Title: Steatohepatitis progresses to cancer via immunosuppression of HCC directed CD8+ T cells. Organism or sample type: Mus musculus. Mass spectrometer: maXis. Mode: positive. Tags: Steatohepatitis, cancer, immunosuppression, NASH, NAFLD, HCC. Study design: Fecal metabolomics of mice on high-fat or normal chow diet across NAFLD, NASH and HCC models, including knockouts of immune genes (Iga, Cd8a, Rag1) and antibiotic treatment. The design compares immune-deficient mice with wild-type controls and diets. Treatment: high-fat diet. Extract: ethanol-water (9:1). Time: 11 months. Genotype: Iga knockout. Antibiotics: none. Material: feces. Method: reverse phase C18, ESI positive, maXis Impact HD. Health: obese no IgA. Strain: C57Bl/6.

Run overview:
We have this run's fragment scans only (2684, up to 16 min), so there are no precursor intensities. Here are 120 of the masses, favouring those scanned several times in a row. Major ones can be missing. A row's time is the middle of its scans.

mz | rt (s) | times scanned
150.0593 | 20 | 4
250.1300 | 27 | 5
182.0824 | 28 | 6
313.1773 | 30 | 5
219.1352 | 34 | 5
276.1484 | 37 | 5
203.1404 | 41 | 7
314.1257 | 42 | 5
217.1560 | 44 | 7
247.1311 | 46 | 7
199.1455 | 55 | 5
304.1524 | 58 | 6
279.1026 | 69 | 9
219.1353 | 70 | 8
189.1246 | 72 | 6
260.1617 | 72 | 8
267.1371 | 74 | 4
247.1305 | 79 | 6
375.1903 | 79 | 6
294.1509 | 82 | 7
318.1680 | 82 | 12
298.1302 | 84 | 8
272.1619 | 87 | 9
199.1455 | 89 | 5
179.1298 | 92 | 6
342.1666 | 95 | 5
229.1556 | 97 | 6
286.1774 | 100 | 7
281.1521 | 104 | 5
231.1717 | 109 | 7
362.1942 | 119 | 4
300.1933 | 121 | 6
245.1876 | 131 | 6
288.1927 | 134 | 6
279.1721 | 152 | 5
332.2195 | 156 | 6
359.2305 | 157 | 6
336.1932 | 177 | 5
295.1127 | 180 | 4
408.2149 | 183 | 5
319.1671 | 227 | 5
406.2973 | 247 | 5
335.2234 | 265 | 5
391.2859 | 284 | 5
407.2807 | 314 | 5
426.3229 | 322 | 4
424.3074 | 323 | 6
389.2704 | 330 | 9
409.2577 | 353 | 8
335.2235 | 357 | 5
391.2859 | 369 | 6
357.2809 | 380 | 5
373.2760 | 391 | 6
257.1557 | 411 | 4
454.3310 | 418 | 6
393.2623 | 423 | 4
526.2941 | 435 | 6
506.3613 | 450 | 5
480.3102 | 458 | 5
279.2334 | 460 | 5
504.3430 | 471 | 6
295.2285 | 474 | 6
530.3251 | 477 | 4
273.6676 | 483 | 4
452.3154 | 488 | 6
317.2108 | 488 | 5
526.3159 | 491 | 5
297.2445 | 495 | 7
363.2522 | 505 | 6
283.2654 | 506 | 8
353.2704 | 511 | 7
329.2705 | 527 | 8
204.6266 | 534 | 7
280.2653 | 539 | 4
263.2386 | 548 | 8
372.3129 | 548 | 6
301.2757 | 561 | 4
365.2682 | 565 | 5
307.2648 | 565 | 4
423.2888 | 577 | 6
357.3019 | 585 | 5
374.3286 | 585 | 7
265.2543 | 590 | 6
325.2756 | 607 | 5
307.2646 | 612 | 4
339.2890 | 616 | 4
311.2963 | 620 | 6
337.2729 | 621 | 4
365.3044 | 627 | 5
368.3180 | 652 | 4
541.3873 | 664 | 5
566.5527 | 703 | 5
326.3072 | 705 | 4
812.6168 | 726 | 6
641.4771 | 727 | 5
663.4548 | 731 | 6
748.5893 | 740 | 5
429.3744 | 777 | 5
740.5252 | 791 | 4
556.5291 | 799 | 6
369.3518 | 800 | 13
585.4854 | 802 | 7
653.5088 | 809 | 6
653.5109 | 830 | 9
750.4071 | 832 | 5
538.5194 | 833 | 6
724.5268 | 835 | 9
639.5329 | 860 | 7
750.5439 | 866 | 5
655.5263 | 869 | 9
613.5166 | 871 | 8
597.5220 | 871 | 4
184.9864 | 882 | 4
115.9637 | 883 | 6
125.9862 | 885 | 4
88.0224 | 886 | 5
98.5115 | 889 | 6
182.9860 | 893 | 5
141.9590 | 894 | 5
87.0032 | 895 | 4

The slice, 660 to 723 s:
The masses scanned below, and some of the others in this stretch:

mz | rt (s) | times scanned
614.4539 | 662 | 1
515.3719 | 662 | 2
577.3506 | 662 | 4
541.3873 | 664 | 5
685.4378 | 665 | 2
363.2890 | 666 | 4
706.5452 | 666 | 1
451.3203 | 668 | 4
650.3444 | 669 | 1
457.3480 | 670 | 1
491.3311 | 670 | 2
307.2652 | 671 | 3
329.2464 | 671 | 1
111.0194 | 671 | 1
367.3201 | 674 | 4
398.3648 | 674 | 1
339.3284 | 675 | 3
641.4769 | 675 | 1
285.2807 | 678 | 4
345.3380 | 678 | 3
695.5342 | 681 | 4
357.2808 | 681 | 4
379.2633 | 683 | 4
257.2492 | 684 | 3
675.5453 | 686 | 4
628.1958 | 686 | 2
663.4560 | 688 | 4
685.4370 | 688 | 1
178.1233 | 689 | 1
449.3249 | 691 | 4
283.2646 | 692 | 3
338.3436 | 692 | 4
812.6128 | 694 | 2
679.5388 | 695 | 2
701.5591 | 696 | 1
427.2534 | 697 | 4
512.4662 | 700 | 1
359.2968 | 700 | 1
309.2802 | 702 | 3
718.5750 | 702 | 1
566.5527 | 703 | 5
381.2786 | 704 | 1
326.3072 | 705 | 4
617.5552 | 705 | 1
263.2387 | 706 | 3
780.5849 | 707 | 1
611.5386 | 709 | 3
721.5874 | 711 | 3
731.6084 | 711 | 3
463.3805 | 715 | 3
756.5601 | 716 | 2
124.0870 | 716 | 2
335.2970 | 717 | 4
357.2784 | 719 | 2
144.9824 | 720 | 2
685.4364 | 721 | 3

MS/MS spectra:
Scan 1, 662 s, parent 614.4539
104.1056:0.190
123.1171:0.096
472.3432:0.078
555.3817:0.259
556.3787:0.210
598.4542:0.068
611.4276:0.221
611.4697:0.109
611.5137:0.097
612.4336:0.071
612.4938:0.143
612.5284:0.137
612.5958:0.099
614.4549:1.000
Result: Ion formula C32H66NNaO6P+; adduct and structure open. Another ion of the same compound would help confirm this.

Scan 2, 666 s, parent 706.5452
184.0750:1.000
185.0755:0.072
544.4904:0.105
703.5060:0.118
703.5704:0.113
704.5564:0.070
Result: Probably PC 30:0, C38H76NO8P, as [M+H]+. A better scan would help confirm this. Confidence 0.73.
Peaks:
184.0750 C12H10NO+

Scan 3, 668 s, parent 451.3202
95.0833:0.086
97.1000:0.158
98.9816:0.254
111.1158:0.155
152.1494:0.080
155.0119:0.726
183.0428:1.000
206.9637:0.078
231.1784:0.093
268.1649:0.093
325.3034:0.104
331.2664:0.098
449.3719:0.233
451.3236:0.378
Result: Tentatively the lipid LPA O-20:1 (C23H47O6P, [M+H]+).

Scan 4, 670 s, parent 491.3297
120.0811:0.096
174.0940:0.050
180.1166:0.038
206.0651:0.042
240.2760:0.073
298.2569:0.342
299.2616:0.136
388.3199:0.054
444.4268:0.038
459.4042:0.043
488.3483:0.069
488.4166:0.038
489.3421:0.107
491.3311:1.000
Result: By mass alone: 120.0811 C8H10N+. Commonly read as 120.0811 (phenylalanine immonium), though other structures fit.

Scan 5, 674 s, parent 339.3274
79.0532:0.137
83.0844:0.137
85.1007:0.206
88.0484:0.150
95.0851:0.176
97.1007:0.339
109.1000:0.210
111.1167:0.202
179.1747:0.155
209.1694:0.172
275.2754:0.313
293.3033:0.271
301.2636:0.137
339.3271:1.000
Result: Tentatively the lipid FA 18:1 ester of butanol (C22H42O2, [M+H]+).

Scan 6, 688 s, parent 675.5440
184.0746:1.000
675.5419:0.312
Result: Lipid: SM 32:1;O2 (C37H75N2O6P, [M+H]+).

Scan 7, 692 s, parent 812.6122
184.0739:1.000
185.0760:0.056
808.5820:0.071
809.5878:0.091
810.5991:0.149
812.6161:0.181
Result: Probably PC 38:4, C46H84NO8P, as [M+H]+. The selected precursor is its M+2 isotope peak. Confidence 0.81.

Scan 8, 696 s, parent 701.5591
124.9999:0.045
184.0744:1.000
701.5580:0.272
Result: Level 3: SM 34:2;O2 | C39H77N2O6P | [M+H]+.
Peaks:
701.5580 C39H78N2O6P+ precursor
184.0744 C5H15NO4P+
124.9999 C2H6O4P+

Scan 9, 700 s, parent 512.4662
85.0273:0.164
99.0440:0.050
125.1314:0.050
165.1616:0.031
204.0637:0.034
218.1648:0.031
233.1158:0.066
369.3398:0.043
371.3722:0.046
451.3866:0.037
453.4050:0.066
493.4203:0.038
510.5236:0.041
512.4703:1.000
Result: Tentative composition C31H62NO4+. A better scan would help confirm this.

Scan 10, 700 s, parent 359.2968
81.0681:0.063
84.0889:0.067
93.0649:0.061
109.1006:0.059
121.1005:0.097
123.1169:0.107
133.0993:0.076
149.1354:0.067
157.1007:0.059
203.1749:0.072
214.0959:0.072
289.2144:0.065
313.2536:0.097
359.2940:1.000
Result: Ion formula C24H39O2+; adduct and structure open.

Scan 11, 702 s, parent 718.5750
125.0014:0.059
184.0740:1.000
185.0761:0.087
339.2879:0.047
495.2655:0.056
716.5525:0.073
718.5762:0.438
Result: Level 3: PC O-32:1 | C40H80NO7P | [M+H]+.
Peaks:
718.5762 C40H81NO7P+ precursor
339.2879 C21H39O3+
184.0740 C5H15NO4P+

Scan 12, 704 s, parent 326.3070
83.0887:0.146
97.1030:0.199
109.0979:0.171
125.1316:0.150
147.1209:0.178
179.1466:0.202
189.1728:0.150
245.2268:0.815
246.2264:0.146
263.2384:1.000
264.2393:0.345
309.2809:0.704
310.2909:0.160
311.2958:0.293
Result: Ion formula C20H40NO2+; adduct and structure open.

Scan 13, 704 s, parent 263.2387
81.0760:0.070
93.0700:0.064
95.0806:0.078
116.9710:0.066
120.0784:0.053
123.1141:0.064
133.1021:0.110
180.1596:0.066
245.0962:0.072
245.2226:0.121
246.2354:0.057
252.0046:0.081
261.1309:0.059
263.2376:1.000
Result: Tentative composition C18H31O+. A better scan would help confirm this.

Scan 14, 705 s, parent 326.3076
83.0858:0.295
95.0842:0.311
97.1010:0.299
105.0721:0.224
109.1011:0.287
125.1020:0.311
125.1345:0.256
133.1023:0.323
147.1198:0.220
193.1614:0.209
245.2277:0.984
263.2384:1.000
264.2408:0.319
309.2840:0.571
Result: Ion formula C20H40NO2+; adduct and structure open.

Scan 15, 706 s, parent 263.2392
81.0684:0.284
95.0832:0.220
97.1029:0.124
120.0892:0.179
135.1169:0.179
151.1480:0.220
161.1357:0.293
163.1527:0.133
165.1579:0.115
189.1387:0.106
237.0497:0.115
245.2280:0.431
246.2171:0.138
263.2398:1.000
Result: Losses from the precursor: H2O to 245.2280.

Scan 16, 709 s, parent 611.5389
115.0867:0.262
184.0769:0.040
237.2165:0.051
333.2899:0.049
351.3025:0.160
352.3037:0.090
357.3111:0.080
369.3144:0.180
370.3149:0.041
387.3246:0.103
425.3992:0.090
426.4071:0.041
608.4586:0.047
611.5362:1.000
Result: [M+H]+ of C36H70N2O5; a weak lead is NAOrn 15:0/16:0, CCCCCCCCCCCCCCC(=O)OC(CCCCCCCC)CCCCCCC(=O)NC(CCCN)C(=O)O or something close to it. A better scan would help confirm this. Confidence 0.69.
Peaks:
611.5362 C36H71N2O5+ precursor
425.3992 C27H53O3+ (C9H18N2O2 lost)
357.3111 C20H41N2O3+
351.3025 C21H39N2O2+
333.2899 C21H37N2O+
115.0867 C5H11N2O+
Structure candidates for C36H70N2O5 [M+H]+, most likely first:
NAOrn 15:0/16:0, CCCCCCCCCCCCCCC(=O)OC(CCCCCCCC)CCCCCCC(=O)NC(CCCN)C(=O)O 0.07
5-amino-2-(9-decanoyloxyhenicosanoylamino)pentanoic acid, CCCCCCCCCCCCC(CCCCCCCC(=O)NC(CCCN)C(=O)O)OC(=O)CCCCCCCCC 0.04
other 0.89

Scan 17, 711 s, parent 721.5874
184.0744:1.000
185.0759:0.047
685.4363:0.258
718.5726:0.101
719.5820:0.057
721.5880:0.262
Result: C39H82N2O7P+; most likely C39H81N2O7P as [M+H]+. No structure assigned. A better scan would help confirm this. Confidence 0.79.
Peaks:
721.5880 C39H82N2O7P+ precursor
184.0744 C5H15NO4P+

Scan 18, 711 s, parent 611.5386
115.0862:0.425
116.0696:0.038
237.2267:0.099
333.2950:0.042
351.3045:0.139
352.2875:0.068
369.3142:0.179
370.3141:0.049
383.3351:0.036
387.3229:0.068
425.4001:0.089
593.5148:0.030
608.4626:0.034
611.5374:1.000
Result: Likely NAOrn 15:0/16:0, CCCCCCCCCCCCCCC(=O)OC(CCCCCCCC)CCCCCCC(=O)NC(CCCN)C(=O)O or a close isomer (C36H70N2O5, [M+H]+). A better scan would help confirm this. Confidence 0.74.
Peaks:
611.5374 C36H71N2O5+ precursor
425.4001 C27H53O3+ (C9H18N2O2 lost)
387.3229 C21H43N2O4+
116.0696 C5H10NO2+
115.0862 C5H11N2O+
Structure candidates for C36H70N2O5 [M+H]+, most likely first:
NAOrn 15:0/16:0, CCCCCCCCCCCCCCC(=O)OC(CCCCCCCC)CCCCCCC(=O)NC(CCCN)C(=O)O 0.19
5-amino-2-(7-henicosanoyloxydecanoylamino)pentanoic acid, CCCCCCCCCCCCCCCCCCCCC(=O)OC(CCC)CCCCCC(=O)NC(CCCN)C(=O)O 0.05
5-amino-2-(7-nonadecanoyloxydodecanoylamino)pentanoic acid, CCCCCCCCCCCCCCCCCCC(=O)OC(CCCCC)CCCCCC(=O)NC(CCCN)C(=O)O 0.05
5-amino-2-(7-icosanoyloxyundecanoylamino)pentanoic acid, CCCCCCCCCCCCCCCCCCCC(=O)OC(CCCC)CCCCCC(=O)NC(CCCN)C(=O)O 0.04
other 0.67

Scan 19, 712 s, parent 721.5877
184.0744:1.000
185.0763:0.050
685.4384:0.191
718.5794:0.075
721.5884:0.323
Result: C39H82N2O7P+; most likely C39H81N2O7P as [M+H]+. No structure assigned. A better scan would help confirm this. Confidence 0.79.
Peaks:
721.5884 C39H82N2O7P+ precursor
184.0744 C5H15NO4P+

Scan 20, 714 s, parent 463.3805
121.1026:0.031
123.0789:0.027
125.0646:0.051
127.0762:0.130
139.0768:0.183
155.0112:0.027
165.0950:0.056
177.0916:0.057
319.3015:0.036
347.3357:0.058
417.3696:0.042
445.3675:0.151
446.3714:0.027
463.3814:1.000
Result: Tentative composition C29H51O4+.

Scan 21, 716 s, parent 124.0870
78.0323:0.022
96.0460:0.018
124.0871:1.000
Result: Tentative composition C6H10N3+. A better scan would help confirm this.

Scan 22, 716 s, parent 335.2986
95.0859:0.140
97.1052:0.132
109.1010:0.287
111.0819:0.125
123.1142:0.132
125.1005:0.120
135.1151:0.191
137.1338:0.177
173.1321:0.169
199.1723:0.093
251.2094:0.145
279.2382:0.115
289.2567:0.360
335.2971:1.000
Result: Losses from the precursor: C2H6O to 289.2567. By mass alone: 109.1010 C8H13+, 95.0859 C7H11+.

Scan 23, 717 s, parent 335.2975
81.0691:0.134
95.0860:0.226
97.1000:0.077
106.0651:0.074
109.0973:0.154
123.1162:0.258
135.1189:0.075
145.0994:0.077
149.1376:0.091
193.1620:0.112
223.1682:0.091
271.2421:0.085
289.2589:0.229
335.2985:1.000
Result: By mass alone: 123.1162 C9H15+, 106.0651 C7H8N+, 95.0860 C7H11+, 81.0691 C6H9+.

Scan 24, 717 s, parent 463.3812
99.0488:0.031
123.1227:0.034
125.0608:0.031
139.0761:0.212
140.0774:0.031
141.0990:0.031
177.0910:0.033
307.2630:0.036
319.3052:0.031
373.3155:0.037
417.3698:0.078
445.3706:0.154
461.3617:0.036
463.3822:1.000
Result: Losses from the precursor: H2O to 445.3706. By mass alone: 139.0761 C8H11O2+.

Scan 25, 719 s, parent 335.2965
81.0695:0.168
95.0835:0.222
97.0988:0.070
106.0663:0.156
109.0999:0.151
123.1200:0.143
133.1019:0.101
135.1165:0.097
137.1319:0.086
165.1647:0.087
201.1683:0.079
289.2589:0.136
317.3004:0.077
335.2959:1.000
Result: Tentative composition C22H39O2+.

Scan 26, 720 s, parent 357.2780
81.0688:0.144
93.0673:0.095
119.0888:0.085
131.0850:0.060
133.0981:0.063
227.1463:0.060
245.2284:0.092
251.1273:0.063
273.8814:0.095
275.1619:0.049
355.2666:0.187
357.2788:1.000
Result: Ion formula C22H38NaO2+; adduct and structure open. Another ion of the same compound would help confirm this.

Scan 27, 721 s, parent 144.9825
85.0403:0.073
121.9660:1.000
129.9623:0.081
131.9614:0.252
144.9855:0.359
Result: Tentative composition C2H7ClO3P+. A better scan would help confirm this. Much of the strong signal is not assigned to this ion.

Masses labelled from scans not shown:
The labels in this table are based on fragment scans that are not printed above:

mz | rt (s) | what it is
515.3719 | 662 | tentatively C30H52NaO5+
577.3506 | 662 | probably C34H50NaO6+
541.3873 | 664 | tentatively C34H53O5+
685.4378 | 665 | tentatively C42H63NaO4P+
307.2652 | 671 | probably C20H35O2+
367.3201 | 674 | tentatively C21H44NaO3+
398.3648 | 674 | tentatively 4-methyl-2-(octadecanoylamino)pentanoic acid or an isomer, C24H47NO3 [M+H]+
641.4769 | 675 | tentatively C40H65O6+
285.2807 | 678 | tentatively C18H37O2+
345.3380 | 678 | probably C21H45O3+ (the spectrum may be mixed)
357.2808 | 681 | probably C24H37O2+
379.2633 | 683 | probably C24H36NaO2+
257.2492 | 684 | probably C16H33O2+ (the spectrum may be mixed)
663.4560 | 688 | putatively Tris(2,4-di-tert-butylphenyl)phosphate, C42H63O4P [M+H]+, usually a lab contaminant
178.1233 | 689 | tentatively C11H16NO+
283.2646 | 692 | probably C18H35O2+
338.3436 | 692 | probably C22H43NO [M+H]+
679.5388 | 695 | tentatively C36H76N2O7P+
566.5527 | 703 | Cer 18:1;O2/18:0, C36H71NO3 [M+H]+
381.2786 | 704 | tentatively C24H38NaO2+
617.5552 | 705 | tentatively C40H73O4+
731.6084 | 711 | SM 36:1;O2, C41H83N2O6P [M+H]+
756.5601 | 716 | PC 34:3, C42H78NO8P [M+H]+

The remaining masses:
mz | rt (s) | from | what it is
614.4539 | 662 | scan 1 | probably C32H66NNaO6P+
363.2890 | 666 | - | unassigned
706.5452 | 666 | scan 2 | likely PC 30:0, C38H76NO8P [M+H]+
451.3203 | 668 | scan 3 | tentatively LPA O-20:1, C23H47O6P [M+H]+
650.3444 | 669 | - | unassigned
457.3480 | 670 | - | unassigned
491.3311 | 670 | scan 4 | unassigned
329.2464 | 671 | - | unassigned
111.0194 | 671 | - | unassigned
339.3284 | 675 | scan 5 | tentatively FA 18:1 ester of butanol, C22H42O2 [M+H]+
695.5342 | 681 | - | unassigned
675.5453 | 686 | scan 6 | SM 32:1;O2, C37H75N2O6P [M+H]+
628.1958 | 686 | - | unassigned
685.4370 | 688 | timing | probably [M+Na]+ of the molecule that gives 663.4560 (putatively Tris(2,4-di-tert-butylphenyl)phosphate), usually a lab contaminant
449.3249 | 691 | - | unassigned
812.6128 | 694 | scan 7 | perhaps an isotope peak of C46H85NO8P+
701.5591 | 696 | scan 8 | SM 34:2;O2, C39H77N2O6P [M+H]+
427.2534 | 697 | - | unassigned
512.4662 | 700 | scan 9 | tentatively C31H62NO4+
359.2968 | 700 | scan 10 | probably C24H39O2+
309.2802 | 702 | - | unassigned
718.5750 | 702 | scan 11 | PC O-32:1, C40H80NO7P [M+H]+
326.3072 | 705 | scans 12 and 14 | probably C20H40NO2+
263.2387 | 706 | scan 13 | tentatively C18H31O+
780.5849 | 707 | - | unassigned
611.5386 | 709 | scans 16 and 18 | likely NAOrn 15:0/16:0 or an isomer, C36H70N2O5 [M+H]+
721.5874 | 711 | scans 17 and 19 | probably C39H81N2O7P [M+H]+
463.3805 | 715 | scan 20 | tentatively C29H51O4+
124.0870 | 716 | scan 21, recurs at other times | tentatively C6H10N3+ (perhaps background, or a peak's tail)
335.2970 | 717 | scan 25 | tentatively C22H39O2+
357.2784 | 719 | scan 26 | probably C22H38NaO2+
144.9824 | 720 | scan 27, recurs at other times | tentatively C2H7ClO3P+ (the spectrum may be mixed) (perhaps background, or a peak's tail)
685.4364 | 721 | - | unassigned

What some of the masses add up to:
- At 688 s, 2 masses probably come from one molecule, putatively Tris(2,4-di-tert-butylphenyl)phosphate (C42H63O4P), usually a lab contaminant: 663.4560 [M+H]+ and 685.4370 [M+Na]+.